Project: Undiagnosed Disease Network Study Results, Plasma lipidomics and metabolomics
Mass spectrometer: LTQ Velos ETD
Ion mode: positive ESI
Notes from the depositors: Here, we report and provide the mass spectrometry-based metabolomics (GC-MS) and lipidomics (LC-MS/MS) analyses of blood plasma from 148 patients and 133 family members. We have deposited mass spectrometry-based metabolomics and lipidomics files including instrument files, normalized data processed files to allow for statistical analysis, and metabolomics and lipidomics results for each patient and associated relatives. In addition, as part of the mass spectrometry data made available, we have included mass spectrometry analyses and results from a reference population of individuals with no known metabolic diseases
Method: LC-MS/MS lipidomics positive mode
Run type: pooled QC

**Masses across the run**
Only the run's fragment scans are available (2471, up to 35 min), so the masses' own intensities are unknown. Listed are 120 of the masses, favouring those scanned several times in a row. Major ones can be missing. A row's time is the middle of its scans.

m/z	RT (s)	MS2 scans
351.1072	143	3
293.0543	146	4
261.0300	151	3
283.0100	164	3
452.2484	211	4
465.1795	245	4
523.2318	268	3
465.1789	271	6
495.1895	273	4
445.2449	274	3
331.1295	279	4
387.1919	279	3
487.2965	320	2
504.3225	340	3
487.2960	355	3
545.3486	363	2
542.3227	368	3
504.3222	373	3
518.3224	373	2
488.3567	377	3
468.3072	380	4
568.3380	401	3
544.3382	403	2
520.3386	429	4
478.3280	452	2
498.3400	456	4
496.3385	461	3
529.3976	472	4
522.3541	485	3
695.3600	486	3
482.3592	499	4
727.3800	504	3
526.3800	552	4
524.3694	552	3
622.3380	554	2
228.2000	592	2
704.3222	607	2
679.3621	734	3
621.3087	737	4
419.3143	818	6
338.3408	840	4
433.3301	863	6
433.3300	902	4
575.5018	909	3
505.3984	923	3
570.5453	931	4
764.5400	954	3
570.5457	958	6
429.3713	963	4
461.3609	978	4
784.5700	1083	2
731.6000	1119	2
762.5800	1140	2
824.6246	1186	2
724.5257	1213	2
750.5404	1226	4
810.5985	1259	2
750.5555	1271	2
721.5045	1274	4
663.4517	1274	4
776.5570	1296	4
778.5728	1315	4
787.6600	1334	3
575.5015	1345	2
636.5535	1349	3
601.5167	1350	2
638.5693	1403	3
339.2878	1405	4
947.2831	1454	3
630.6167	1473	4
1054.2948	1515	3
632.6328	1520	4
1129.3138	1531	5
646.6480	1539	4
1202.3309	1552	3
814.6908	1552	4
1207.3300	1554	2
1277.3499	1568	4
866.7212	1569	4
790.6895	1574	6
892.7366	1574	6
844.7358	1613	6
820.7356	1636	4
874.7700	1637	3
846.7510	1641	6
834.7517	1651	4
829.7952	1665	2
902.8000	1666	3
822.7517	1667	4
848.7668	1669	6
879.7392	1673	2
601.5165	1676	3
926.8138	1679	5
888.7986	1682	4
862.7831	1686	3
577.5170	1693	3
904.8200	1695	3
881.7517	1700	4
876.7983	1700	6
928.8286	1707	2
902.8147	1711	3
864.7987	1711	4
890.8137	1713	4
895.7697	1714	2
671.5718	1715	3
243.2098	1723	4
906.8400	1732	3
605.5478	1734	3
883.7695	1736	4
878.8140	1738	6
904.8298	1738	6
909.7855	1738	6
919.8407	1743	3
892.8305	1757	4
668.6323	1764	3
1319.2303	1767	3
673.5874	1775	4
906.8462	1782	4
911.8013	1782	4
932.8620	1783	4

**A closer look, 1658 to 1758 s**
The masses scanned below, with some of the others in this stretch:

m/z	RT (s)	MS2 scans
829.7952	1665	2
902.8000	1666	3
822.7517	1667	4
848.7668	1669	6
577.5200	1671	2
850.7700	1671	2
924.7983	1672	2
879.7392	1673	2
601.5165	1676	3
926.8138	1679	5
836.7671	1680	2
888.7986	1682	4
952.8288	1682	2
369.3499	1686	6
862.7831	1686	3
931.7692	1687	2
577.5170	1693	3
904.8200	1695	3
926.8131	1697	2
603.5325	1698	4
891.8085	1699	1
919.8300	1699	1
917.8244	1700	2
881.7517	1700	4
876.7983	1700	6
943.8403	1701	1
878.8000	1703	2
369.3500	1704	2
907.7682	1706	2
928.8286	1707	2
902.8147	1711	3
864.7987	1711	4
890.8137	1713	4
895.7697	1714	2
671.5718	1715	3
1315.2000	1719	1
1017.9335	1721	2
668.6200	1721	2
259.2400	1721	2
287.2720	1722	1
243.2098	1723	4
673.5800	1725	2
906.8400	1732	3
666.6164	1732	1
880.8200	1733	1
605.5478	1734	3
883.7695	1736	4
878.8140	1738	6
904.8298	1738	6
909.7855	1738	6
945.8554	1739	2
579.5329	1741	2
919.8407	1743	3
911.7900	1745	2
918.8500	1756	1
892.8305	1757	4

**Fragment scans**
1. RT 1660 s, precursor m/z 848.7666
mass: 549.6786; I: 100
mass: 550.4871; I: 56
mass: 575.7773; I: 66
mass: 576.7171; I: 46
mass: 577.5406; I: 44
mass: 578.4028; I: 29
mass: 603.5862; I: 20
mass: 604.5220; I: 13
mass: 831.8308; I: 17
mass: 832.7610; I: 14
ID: The ion is C53H102NO6+. This scan alone may not settle the call.

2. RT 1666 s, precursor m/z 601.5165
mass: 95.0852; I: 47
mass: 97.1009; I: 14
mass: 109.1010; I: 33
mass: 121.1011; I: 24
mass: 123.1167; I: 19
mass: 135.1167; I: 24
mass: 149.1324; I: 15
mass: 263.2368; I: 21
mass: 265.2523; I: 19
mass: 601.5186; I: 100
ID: Best ion formula, uncertain: C39H69O4+. (p = 0.85).
Peaks: 601.5186 = C39H69O4+ precursor; 265.2523 = C18H33O+; 263.2368 = C18H31O+; 149.1324 = C11H17+; 135.1167 = C10H15+; 123.1167 = C9H15+; 121.1011 = C9H13+; 109.1010 = C8H13+; 97.1009 = C7H13+; 95.0852 = C7H11+

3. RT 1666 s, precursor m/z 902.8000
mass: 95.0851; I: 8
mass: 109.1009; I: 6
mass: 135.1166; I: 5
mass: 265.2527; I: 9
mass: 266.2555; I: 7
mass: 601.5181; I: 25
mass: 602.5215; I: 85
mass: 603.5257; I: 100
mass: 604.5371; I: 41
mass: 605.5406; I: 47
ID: By mass alone: 109.1009 C8H13+, 95.0851 C7H11+.

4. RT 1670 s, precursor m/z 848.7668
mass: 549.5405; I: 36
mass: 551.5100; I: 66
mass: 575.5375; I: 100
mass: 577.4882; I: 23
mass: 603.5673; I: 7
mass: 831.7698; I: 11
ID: The ion is C53H102NO6+. This scan alone may not settle the call.

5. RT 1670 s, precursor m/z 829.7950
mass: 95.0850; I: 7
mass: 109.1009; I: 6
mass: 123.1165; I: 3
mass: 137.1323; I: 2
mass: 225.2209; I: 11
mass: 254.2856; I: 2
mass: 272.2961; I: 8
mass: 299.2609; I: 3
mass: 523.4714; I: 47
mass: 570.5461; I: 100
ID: By mass alone: 109.1009 C8H13+, 95.0850 C7H11+.

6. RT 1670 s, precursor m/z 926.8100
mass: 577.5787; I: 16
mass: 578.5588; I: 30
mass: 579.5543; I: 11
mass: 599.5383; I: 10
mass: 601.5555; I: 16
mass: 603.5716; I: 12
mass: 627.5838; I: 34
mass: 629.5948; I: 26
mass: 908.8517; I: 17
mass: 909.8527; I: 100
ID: Best ion formula, uncertain: C59H108NO6+. This scan alone may not settle the call.

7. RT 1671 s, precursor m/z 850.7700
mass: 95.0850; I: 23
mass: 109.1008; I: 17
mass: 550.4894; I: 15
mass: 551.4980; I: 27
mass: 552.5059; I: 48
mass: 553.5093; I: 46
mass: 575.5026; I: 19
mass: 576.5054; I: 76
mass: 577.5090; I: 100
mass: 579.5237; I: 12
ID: By mass alone: 109.1008 C8H13+, 95.0850 C7H11+.

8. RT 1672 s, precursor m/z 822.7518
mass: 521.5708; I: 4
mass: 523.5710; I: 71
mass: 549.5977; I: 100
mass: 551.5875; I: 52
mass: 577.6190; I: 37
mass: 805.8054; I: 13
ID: Best ion formula, uncertain: C51H100NO6+. This scan alone may not settle the call.

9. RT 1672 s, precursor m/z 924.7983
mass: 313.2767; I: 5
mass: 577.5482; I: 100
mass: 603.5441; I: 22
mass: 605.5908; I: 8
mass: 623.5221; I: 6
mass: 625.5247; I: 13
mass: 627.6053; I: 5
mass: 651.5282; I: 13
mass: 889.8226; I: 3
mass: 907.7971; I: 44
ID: The ion is C59H106NO6+.

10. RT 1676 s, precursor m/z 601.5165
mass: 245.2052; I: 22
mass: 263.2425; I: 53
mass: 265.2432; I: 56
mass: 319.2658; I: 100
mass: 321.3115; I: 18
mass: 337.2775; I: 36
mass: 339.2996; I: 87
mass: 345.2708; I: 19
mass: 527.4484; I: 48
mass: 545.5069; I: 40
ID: Best ion formula, uncertain: C39H69O4+.

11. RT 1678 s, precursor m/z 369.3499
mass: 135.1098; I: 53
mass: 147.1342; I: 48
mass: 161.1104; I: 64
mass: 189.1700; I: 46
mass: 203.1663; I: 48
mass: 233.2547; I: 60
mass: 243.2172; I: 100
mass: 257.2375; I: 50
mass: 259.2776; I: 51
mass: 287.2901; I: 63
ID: Best ion formula, uncertain: C27H45+. This scan alone may not settle the call. Much of the strong signal is not assigned to this ion.

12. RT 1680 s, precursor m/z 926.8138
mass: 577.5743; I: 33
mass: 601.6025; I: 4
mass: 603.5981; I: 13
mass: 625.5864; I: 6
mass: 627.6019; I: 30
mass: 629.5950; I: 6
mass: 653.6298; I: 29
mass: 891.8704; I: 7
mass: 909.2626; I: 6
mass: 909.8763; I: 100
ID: Best ion formula, uncertain: C59H108NO6+.

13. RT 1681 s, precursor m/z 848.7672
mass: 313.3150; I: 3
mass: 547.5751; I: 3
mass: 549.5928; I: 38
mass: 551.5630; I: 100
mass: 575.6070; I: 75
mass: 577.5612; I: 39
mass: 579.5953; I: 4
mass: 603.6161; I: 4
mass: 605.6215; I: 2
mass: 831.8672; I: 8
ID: Best ion formula, uncertain: C53H102NO6+.

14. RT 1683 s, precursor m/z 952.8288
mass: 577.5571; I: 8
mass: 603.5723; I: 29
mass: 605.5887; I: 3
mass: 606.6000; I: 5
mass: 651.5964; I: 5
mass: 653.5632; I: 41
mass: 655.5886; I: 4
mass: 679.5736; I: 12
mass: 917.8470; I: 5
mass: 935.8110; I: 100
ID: Best ion formula, uncertain: C61H110NO6+. This scan alone may not settle the call.

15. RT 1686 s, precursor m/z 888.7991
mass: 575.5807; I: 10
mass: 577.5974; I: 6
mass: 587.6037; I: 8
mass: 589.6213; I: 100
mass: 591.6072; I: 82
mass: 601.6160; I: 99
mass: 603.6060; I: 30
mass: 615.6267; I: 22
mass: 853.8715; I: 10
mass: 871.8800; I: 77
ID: Best ion formula, uncertain: C56H106NO6+. This scan alone may not settle the call. (p = 0.89).
Peaks: 603.6060 = C41H79O2+; 591.6072 = C40H79O2+

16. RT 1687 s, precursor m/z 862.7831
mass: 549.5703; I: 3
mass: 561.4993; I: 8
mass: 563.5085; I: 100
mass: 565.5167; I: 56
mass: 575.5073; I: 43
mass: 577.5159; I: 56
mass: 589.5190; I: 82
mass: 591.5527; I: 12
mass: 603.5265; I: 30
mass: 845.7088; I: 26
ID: The ion is C54H104NO6+.

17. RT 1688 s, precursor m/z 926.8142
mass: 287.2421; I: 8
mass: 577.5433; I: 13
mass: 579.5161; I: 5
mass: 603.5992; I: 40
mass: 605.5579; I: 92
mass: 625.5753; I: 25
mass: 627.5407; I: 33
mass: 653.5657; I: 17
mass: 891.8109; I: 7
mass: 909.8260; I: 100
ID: Best ion formula, uncertain: C59H108NO6+.

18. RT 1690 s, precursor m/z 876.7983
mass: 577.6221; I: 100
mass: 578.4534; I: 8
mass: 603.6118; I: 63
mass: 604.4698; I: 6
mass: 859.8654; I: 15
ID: The ion is C55H106NO6+. This scan alone may not settle the call.

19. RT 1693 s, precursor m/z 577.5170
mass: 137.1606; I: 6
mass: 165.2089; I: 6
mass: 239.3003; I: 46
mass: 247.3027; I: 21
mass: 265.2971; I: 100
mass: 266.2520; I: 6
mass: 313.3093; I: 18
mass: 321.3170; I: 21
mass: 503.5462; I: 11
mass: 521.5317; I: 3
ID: The ion is C37H69O4+. This scan alone may not settle the call.

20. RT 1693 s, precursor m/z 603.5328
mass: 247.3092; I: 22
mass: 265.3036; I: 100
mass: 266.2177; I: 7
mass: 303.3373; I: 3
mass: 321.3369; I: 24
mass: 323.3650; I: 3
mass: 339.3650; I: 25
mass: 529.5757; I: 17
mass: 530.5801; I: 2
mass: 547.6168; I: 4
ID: The ion is C39H71O4+. This scan alone may not settle the call.

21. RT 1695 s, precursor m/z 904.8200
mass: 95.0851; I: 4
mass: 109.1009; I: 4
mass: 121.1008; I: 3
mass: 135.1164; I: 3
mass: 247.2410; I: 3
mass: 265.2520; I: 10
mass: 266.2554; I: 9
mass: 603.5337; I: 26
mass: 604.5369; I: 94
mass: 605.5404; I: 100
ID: The ion is C57H108NO6+. The selected precursor is its M+2 isotope peak.

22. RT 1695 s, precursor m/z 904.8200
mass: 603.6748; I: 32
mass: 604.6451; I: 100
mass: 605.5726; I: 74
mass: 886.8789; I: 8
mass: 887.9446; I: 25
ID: The ion is C57H108NO6+. The selected precursor is its M+2 isotope peak.

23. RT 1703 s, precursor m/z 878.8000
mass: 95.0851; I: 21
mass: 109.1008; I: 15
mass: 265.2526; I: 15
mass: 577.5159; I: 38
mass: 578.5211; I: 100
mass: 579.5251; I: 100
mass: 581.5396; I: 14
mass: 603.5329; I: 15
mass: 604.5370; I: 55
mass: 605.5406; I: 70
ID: By mass alone: 109.1008 C8H13+, 95.0851 C7H11+.

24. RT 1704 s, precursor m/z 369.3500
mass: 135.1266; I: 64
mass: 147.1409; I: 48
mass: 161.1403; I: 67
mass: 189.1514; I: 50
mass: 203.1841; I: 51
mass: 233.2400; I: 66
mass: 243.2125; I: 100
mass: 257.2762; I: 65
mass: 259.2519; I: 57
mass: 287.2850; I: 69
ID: Best ion formula, uncertain: C27H45+. This scan alone may not settle the call. Much of the strong signal is not assigned to this ion.

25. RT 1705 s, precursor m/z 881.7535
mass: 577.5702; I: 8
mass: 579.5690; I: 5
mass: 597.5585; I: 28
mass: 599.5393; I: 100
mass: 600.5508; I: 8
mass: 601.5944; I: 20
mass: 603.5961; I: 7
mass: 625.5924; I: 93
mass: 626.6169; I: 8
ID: Likely formula C55H102O6 ([M+Na]+, ion C55H102NaO6+). (p = 0.90). Class: Glycerolipids. This scan alone may not settle the call.
Peaks: 625.5924 = C43H77O2+; 599.5393 = C40H71O3+; 579.5690 = C38H75O3+; 577.5702 = C42H73+

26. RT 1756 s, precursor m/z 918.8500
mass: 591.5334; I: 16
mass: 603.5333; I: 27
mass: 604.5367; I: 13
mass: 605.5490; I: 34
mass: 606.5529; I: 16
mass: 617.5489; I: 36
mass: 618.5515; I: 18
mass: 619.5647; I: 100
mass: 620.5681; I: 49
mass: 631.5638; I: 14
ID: Likely formula C58H108O6 ([M+NH4]+, ion C58H112NO6+). (p = 0.98). Class: Glycerolipids.
Peaks: 631.5638 = C41H75O4+; 619.5647 = C40H75O4+; 617.5489 = C40H73O4+; 605.5490 = C39H73O4+; 603.5333 = C39H71O4+; 591.5334 = C38H71O4+

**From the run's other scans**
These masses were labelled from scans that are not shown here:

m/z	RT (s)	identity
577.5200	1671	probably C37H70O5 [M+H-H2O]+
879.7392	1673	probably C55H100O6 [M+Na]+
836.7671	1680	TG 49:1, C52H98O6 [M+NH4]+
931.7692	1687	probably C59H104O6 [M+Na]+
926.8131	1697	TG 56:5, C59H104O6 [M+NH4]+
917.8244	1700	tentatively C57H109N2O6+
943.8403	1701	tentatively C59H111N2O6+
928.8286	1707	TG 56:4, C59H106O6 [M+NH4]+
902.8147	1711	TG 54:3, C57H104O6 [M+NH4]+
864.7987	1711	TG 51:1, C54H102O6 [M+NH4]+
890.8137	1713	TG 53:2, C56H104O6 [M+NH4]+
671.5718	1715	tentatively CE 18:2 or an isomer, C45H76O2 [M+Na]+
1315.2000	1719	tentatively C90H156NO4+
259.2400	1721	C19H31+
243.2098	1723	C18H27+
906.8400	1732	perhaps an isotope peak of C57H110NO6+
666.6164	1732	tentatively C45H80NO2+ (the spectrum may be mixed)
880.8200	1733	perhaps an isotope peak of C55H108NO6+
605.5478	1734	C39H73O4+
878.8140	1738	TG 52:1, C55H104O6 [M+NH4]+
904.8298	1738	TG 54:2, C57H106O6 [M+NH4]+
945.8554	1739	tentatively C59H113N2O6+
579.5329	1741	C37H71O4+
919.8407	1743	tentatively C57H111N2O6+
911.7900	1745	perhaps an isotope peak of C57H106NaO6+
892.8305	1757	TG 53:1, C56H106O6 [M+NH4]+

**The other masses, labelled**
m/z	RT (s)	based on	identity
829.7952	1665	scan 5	unlabelled
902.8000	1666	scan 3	unlabelled
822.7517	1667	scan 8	tentatively C51H100NO6+
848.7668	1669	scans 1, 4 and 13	probably C53H102NO6+
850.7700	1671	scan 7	unlabelled
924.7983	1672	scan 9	probably C59H106NO6+
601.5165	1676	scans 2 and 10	tentatively C39H69O4+
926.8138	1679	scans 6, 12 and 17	tentatively C59H108NO6+
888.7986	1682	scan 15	tentatively C56H106NO6+
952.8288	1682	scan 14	tentatively C61H110NO6+
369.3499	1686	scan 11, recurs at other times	tentatively C27H45+ (the spectrum may be mixed) (perhaps background, or a peak's tail)
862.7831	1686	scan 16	probably C54H104NO6+
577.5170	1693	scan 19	probably C37H69O4+
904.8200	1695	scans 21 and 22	perhaps an isotope peak of C57H108NO6+
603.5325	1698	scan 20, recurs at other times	probably C39H71O4+ (perhaps background, or a peak's tail)
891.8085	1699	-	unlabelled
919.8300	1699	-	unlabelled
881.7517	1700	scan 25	probably C55H102O6 [M+Na]+
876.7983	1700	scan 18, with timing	probably [M+NH4]+ of the molecule that gives 881.7517 (C55H102O6)
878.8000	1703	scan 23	unlabelled
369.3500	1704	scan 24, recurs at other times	tentatively C27H45+ (the spectrum may be mixed) (perhaps background, or a peak's tail)
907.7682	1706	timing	probably [M+Na]+ of the molecule that gives 902.8147 (TG 54:3)
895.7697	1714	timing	probably [M+Na]+ of the molecule that gives 890.8137 (TG 53:2)
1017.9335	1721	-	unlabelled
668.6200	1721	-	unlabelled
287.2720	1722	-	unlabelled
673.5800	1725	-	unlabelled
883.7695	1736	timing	probably [M+Na]+ of the molecule that gives 878.8140 (TG 52:1)
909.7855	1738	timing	probably [M+Na]+ of the molecule that gives 904.8298 (TG 54:2)
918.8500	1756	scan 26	probably C58H108O6 [M+NH4]+

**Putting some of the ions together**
- At 1700 s, 2 masses probably come from one molecule, C55H102O6: 881.7517 [M+Na]+ and 876.7983 [M+NH4]+.
- At 1711 s, 2 masses probably come from one molecule, TG 54:3 (C57H104O6): 902.8147 [M+NH4]+ and 907.7682 [M+Na]+.
- At 1713 s, 2 masses probably come from one molecule, TG 53:2 (C56H104O6): 890.8137 [M+NH4]+ and 895.7697 [M+Na]+.
- At 1738 s, 2 masses probably come from one molecule, TG 52:1 (C55H104O6): 878.8140 [M+NH4]+ and 883.7695 [M+Na]+.
- At 1738 s, 2 masses probably come from one molecule, TG 54:2 (C57H106O6): 904.8298 [M+NH4]+ and 909.7855 [M+Na]+.